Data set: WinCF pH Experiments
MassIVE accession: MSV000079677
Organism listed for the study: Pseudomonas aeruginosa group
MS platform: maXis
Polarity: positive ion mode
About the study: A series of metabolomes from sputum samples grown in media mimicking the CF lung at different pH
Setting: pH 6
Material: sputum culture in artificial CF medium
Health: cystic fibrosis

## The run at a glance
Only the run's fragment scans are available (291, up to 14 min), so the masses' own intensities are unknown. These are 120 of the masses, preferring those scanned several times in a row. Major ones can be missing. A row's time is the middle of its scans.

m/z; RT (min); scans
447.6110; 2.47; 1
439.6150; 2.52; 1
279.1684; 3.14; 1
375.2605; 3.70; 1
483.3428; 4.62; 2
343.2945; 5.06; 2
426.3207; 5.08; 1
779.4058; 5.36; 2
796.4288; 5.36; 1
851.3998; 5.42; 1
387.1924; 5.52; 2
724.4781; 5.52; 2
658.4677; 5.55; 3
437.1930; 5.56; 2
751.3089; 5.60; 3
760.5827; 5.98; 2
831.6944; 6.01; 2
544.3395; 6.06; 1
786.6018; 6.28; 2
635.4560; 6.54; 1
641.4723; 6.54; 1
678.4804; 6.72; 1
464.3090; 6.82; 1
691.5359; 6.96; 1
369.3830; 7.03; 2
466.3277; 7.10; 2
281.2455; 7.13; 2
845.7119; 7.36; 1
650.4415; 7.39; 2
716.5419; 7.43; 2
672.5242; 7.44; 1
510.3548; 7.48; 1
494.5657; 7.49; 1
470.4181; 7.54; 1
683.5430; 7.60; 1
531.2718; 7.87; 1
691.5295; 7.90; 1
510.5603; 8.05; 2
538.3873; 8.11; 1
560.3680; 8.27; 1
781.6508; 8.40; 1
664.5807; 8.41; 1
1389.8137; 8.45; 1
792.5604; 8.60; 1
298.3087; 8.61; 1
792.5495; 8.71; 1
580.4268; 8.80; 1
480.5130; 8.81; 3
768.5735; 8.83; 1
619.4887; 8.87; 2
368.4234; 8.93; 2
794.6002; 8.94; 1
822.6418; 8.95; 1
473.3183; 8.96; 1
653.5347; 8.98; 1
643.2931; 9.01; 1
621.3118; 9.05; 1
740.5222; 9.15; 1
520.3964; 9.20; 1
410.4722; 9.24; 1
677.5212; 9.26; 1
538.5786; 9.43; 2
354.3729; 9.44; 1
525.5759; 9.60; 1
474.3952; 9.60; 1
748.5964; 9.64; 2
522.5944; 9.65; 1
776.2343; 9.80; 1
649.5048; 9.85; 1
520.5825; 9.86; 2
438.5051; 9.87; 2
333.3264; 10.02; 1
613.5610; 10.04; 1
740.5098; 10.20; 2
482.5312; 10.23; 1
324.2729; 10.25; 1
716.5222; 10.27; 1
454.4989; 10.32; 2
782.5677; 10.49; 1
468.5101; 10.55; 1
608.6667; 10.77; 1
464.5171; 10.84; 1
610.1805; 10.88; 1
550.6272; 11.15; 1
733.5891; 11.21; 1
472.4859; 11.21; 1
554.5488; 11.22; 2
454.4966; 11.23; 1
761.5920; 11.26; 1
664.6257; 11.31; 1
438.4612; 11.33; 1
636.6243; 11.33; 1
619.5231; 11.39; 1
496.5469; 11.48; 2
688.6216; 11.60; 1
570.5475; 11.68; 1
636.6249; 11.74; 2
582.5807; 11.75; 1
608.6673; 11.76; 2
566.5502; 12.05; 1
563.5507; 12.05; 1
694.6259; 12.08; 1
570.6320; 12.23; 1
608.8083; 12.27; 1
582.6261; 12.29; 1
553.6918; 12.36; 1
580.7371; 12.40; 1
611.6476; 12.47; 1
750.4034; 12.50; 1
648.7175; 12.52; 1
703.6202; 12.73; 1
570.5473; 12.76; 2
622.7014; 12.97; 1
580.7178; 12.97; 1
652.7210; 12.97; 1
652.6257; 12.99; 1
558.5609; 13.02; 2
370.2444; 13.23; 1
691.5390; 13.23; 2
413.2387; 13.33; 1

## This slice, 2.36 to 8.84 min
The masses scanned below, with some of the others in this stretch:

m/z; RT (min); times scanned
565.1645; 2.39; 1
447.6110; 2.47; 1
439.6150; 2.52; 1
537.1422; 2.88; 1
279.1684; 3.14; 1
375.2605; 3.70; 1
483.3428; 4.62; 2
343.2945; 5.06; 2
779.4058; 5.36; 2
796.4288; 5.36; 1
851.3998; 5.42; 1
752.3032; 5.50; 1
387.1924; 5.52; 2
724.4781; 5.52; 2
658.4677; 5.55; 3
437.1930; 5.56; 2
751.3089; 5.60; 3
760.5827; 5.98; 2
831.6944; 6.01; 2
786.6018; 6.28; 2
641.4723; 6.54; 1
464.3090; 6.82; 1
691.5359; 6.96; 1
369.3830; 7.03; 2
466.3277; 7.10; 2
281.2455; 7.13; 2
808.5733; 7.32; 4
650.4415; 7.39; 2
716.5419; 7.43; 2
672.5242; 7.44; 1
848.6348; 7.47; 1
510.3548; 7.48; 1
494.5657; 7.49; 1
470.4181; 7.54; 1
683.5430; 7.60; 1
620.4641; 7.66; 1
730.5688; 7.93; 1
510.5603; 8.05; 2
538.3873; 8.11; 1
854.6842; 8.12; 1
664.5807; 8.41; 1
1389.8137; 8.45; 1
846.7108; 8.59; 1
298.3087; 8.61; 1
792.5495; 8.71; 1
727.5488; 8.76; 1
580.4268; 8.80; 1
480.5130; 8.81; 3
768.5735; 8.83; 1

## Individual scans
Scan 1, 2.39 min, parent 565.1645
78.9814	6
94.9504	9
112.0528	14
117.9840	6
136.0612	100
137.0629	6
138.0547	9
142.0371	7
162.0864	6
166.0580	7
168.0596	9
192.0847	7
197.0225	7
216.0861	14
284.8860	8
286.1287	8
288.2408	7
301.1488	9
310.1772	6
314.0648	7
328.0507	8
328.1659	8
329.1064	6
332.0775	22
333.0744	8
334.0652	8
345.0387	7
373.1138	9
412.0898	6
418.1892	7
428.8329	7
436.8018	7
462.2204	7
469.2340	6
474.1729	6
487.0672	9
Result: Tentative composition C20H26N10O8P+. Estimated probability 0.57. Likely class: Purine nucleotides.
Fragment ions: 162.0864 C5H12N3O3+ | 345.0387 C14H10N4O5P+
Candidates for C20H25N10O8P [M+H]+, with the chance of each: dApdA, Nc1ncnc2c1ncn2C1CC(O)C(COP(=O)(O)OC2CC(n3cnc4c(N)ncnc43)OC2CO)O1, p=0.16 | Nc1ncnc2c1ncn2C1CC(O)C(COP(=O)(O)OCC2OC(n3cnc4c(N)ncnc43)CC2O)O1, p=0.06 | Nc1ncnc2c1ncn2C1CC(O)C(COP(=O)(O)OC2CC(CO)OC2n2cnc3c(N)ncnc32)O1, p=0.05 | Cc1cn(C2CC(N=[N+]=[N-])C(COP(=O)(O)OCC3CCC(n4cnc5c(N)ncnc54)O3)O2)c(=O)[nH]c1=O, p=0.05 | other, p=0.68

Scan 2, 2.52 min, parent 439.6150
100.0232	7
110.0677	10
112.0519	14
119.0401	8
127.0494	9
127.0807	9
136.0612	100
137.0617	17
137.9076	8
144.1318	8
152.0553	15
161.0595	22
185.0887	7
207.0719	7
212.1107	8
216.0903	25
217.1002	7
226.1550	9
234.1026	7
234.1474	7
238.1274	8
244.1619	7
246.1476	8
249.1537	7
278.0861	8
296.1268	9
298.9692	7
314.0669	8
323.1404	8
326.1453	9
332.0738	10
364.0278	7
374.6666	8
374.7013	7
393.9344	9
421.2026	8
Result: Fragments with one fitting formula: 127.0494 C5H7N2O2+.

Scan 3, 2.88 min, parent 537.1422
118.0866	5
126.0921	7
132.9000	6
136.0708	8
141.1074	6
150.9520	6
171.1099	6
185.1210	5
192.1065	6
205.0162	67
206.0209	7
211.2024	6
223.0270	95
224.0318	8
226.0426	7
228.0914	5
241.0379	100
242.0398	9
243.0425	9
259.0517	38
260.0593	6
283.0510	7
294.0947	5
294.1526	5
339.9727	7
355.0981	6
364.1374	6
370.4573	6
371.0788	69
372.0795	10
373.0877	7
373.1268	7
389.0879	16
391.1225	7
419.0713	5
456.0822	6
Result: Fragments with one fitting formula: 126.0921 C7H12NO+, 118.0866 C5H12NO2+.

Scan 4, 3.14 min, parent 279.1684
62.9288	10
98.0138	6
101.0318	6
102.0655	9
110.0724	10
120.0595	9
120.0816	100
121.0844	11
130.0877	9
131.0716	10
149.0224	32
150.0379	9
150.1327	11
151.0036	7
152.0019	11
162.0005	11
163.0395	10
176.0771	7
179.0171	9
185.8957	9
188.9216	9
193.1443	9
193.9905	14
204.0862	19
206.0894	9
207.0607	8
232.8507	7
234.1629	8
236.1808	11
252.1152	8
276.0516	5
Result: Likely formula C15H22N2O3 ([M+H]+, ion C15H23N2O3+). A better scan would help confirm this. Estimated probability 0.75.
Fragment ions: 120.0816 C8H10N+ | 149.0224 C8H5O3+ | 163.0395 C9H7O3+

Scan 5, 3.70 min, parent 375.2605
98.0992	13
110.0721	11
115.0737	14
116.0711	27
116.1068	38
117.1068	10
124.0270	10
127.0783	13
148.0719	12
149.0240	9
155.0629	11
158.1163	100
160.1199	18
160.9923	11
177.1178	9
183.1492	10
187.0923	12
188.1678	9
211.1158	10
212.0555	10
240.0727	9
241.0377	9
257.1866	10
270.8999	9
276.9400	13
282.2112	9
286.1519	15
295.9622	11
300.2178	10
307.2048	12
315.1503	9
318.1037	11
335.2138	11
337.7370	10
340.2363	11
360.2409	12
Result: Fragments with one fitting formula: 116.0711 C5H10NO2+.

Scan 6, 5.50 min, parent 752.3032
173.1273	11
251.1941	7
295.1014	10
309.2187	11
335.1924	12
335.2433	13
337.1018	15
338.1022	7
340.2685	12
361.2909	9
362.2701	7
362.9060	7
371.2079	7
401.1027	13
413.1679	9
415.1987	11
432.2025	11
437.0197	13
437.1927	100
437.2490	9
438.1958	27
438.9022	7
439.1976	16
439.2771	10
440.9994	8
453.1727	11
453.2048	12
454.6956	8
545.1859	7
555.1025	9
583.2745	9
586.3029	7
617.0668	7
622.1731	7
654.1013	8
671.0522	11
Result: Candidate ion formulas, none certain: C39H50N3O8S2+ 0.18.

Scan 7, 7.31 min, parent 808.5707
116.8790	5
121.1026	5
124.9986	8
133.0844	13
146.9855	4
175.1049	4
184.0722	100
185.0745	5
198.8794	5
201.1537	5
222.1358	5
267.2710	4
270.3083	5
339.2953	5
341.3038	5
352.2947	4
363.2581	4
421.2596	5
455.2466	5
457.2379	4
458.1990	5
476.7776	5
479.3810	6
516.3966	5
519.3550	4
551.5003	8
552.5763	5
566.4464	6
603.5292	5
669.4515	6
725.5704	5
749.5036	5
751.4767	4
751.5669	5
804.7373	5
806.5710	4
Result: Likely formula C42H82NO11P ([M+H]+, ion C42H83NO11P+). Estimated probability 0.80. Likely class: Glycerophospholipids.
Fragment ions: 124.9986 C2H6O4P+ | 184.0722 C5H15NO4P+ | 341.3038 C21H41O3+ | 352.2947 C18H43NO3P+ | 421.2596 C24H37O6+ | 551.5003 C35H67O4+ | 725.5704 C39H82O9P+ loss of C3HNO2
Candidates, with the chance of each: CCCCCCCCCCCCCCCC(=O)OCC(COP(=O)([O-])OCC[N+](C)(C)C)OC(=O)CCCCCCCC1OOC(CCCCCCCC)O1 as [M+H]+, p=0.47 | CCCCCCCCCCCCCCCC(=O)OCC(COP(=O)(O)OCC[N+](C)(C)C)OC(=O)CCCCCCCC1OOOC1CCCCCCCC as [M]+, p=0.03 | other, p=0.50

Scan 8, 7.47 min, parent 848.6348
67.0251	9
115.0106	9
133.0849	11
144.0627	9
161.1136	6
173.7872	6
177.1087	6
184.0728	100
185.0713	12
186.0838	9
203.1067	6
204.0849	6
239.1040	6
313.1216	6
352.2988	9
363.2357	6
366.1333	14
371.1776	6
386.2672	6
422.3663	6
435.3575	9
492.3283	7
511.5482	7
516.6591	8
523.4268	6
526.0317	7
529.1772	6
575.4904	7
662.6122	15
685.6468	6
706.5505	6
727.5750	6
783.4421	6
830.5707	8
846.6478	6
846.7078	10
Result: Tentatively the lipid PS 40:0 (C46H90NO10P, [M+H]+). Estimated probability 0.57.
Fragment ions: 184.0728 C5H15NO4P+ | 203.1067 C13H15O2+ | 239.1040 C9H20O5P+ | 363.2357 C18H35O7+ | 435.3575 C24H52O4P+ | 523.4268 C32H60O3P+

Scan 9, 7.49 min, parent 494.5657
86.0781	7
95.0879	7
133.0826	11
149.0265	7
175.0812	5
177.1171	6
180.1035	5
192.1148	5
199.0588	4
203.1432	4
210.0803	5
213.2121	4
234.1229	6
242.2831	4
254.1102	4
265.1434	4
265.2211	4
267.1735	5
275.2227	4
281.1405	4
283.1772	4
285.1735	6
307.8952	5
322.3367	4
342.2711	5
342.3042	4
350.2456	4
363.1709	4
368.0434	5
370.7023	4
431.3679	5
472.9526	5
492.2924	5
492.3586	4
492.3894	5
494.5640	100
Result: Tentative composition C34H72N+. A better scan would help confirm this.

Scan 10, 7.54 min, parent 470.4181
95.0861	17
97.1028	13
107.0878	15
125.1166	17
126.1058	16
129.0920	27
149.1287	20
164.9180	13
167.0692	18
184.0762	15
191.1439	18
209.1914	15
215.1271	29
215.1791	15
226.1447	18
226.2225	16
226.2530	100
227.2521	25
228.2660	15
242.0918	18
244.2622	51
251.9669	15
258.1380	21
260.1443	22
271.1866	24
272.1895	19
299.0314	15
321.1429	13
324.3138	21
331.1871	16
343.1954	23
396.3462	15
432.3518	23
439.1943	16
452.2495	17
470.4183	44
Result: Tentative composition C28H56NO4+. A better scan would help confirm this. Much of the strong signal is not assigned to this ion.

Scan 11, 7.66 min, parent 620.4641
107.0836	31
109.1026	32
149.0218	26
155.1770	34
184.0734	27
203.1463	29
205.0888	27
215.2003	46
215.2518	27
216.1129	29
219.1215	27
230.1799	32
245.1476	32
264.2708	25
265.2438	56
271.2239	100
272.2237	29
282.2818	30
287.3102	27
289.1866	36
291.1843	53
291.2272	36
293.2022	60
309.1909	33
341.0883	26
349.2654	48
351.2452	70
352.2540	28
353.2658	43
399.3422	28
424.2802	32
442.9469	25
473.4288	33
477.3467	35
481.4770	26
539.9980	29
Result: Tentative composition C33H67NO7P+. A better scan would help confirm this.

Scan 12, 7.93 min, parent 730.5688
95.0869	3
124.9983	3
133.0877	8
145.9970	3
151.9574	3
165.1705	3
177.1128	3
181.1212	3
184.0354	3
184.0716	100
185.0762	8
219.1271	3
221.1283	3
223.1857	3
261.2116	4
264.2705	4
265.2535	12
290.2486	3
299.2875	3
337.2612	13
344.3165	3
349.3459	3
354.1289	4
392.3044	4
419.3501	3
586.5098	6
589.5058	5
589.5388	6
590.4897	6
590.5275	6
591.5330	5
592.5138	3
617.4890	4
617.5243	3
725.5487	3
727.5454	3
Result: Tentative composition C41H81NO7P+. A better scan would help confirm this. Estimated probability 0.84.
Fragment ions: 265.2535 C18H33O+ | 337.2612 C20H35NO3+• | 590.4897 C33H69NO5P+ | 590.5275 C34H73NO4P+ | 591.5330 C38H71O4+ | 617.4890 C35H70O6P+

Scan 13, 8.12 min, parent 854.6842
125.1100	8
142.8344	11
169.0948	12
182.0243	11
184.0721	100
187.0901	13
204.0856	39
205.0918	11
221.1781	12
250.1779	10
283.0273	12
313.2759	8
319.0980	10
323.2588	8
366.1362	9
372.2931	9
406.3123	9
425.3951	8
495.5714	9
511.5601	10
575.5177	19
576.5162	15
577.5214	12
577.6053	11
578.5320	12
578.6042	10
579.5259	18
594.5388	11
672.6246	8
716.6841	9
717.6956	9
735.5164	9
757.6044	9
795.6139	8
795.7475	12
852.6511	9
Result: Tentative composition C49H94N2O7P+.

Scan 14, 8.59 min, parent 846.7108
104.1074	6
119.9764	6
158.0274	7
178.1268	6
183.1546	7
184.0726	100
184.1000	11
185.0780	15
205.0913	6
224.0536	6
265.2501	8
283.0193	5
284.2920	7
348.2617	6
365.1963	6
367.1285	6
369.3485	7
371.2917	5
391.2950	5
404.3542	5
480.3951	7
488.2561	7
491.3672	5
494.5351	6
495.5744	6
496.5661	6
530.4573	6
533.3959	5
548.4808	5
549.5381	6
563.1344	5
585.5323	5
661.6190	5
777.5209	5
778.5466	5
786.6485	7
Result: Tentatively the lipid PC O-40:2 (C48H94NO7P, [M+NH4]+). What was isolated is the M+1 isotope of that ion. Estimated probability 0.63.

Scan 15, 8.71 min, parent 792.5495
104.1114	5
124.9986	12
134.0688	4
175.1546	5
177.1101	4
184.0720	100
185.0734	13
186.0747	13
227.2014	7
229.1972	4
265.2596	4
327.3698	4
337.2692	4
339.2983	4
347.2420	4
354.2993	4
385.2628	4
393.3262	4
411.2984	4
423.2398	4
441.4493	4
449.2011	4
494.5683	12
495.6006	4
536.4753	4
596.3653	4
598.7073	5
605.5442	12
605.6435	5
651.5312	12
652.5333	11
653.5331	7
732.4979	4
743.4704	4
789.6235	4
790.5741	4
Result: Tentative composition C45H79NO8P+. Estimated probability 0.64.
Fragment ions: 124.9986 C2H6O4P+ | 184.0720 C5H15NO4P+ | 227.2014 C14H27O2+ | 354.2993 C21H40NO3+ | 494.5683 C34H72N+

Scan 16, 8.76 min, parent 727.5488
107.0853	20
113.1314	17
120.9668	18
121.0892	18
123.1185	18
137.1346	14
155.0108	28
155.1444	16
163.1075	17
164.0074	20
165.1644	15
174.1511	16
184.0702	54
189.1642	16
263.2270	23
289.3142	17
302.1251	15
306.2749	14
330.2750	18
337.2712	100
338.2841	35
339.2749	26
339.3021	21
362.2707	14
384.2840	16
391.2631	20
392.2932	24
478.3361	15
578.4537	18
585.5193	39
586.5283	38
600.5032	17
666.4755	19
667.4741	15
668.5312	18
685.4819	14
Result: Tentative composition C41H77NO7P+. What was isolated is the M+1 isotope of that ion.

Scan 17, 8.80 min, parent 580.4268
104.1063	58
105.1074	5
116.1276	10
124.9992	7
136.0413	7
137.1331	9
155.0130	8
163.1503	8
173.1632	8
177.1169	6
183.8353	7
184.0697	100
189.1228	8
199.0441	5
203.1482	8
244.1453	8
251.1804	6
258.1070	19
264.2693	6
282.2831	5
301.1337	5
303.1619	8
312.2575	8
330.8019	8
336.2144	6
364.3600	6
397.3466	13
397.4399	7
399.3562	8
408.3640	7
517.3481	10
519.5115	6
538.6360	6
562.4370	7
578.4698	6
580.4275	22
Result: Fragments with one fitting formula: 137.1331 C10H17+, 104.1063 C5H14NO+. Commonly read as 104.1063 (choline), though other structures fit.

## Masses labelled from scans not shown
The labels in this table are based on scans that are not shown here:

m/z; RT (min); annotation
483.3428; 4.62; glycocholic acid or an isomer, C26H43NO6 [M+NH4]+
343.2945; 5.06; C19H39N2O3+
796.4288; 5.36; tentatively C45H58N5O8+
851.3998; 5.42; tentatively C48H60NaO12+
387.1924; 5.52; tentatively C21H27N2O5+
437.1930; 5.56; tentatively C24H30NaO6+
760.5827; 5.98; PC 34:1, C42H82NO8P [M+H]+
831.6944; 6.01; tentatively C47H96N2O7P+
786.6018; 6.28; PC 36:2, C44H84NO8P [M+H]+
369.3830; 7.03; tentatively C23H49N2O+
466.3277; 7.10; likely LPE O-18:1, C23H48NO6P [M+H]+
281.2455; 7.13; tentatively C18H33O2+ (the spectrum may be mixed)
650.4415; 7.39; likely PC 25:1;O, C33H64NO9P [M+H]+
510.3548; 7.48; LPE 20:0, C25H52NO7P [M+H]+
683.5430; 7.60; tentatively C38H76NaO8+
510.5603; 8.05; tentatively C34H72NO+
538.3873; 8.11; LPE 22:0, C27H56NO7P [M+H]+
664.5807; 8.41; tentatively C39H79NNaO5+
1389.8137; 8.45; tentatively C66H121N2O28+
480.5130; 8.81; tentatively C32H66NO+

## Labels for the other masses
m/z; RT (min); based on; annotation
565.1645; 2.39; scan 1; tentatively C20H26N10O8P+
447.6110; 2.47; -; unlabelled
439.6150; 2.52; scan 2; unlabelled
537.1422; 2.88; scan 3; unlabelled
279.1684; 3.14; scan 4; probably C15H22N2O3 [M+H]+
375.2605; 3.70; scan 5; unlabelled
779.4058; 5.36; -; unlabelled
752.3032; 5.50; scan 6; unlabelled
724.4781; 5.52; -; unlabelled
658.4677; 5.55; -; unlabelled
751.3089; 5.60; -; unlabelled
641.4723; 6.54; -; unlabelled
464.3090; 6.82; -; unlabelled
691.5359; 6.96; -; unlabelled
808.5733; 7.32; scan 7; probably C42H82NO11P [M+H]+
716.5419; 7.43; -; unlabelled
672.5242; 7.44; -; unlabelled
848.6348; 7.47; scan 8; tentatively PS 40:0, C46H90NO10P [M+H]+
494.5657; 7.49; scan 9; tentatively C34H72N+
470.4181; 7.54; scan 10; tentatively C28H56NO4+ (the spectrum may be mixed)
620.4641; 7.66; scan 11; tentatively C33H67NO7P+
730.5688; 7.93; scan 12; tentatively C41H81NO7P+
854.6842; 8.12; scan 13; perhaps an isotope peak of C49H94N2O7P+
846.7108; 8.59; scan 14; perhaps an isotope peak of C48H98N2O7P+
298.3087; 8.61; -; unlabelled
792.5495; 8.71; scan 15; tentatively C45H79NO8P+
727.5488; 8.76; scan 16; perhaps an isotope peak of C41H77NO7P+
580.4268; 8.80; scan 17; unlabelled
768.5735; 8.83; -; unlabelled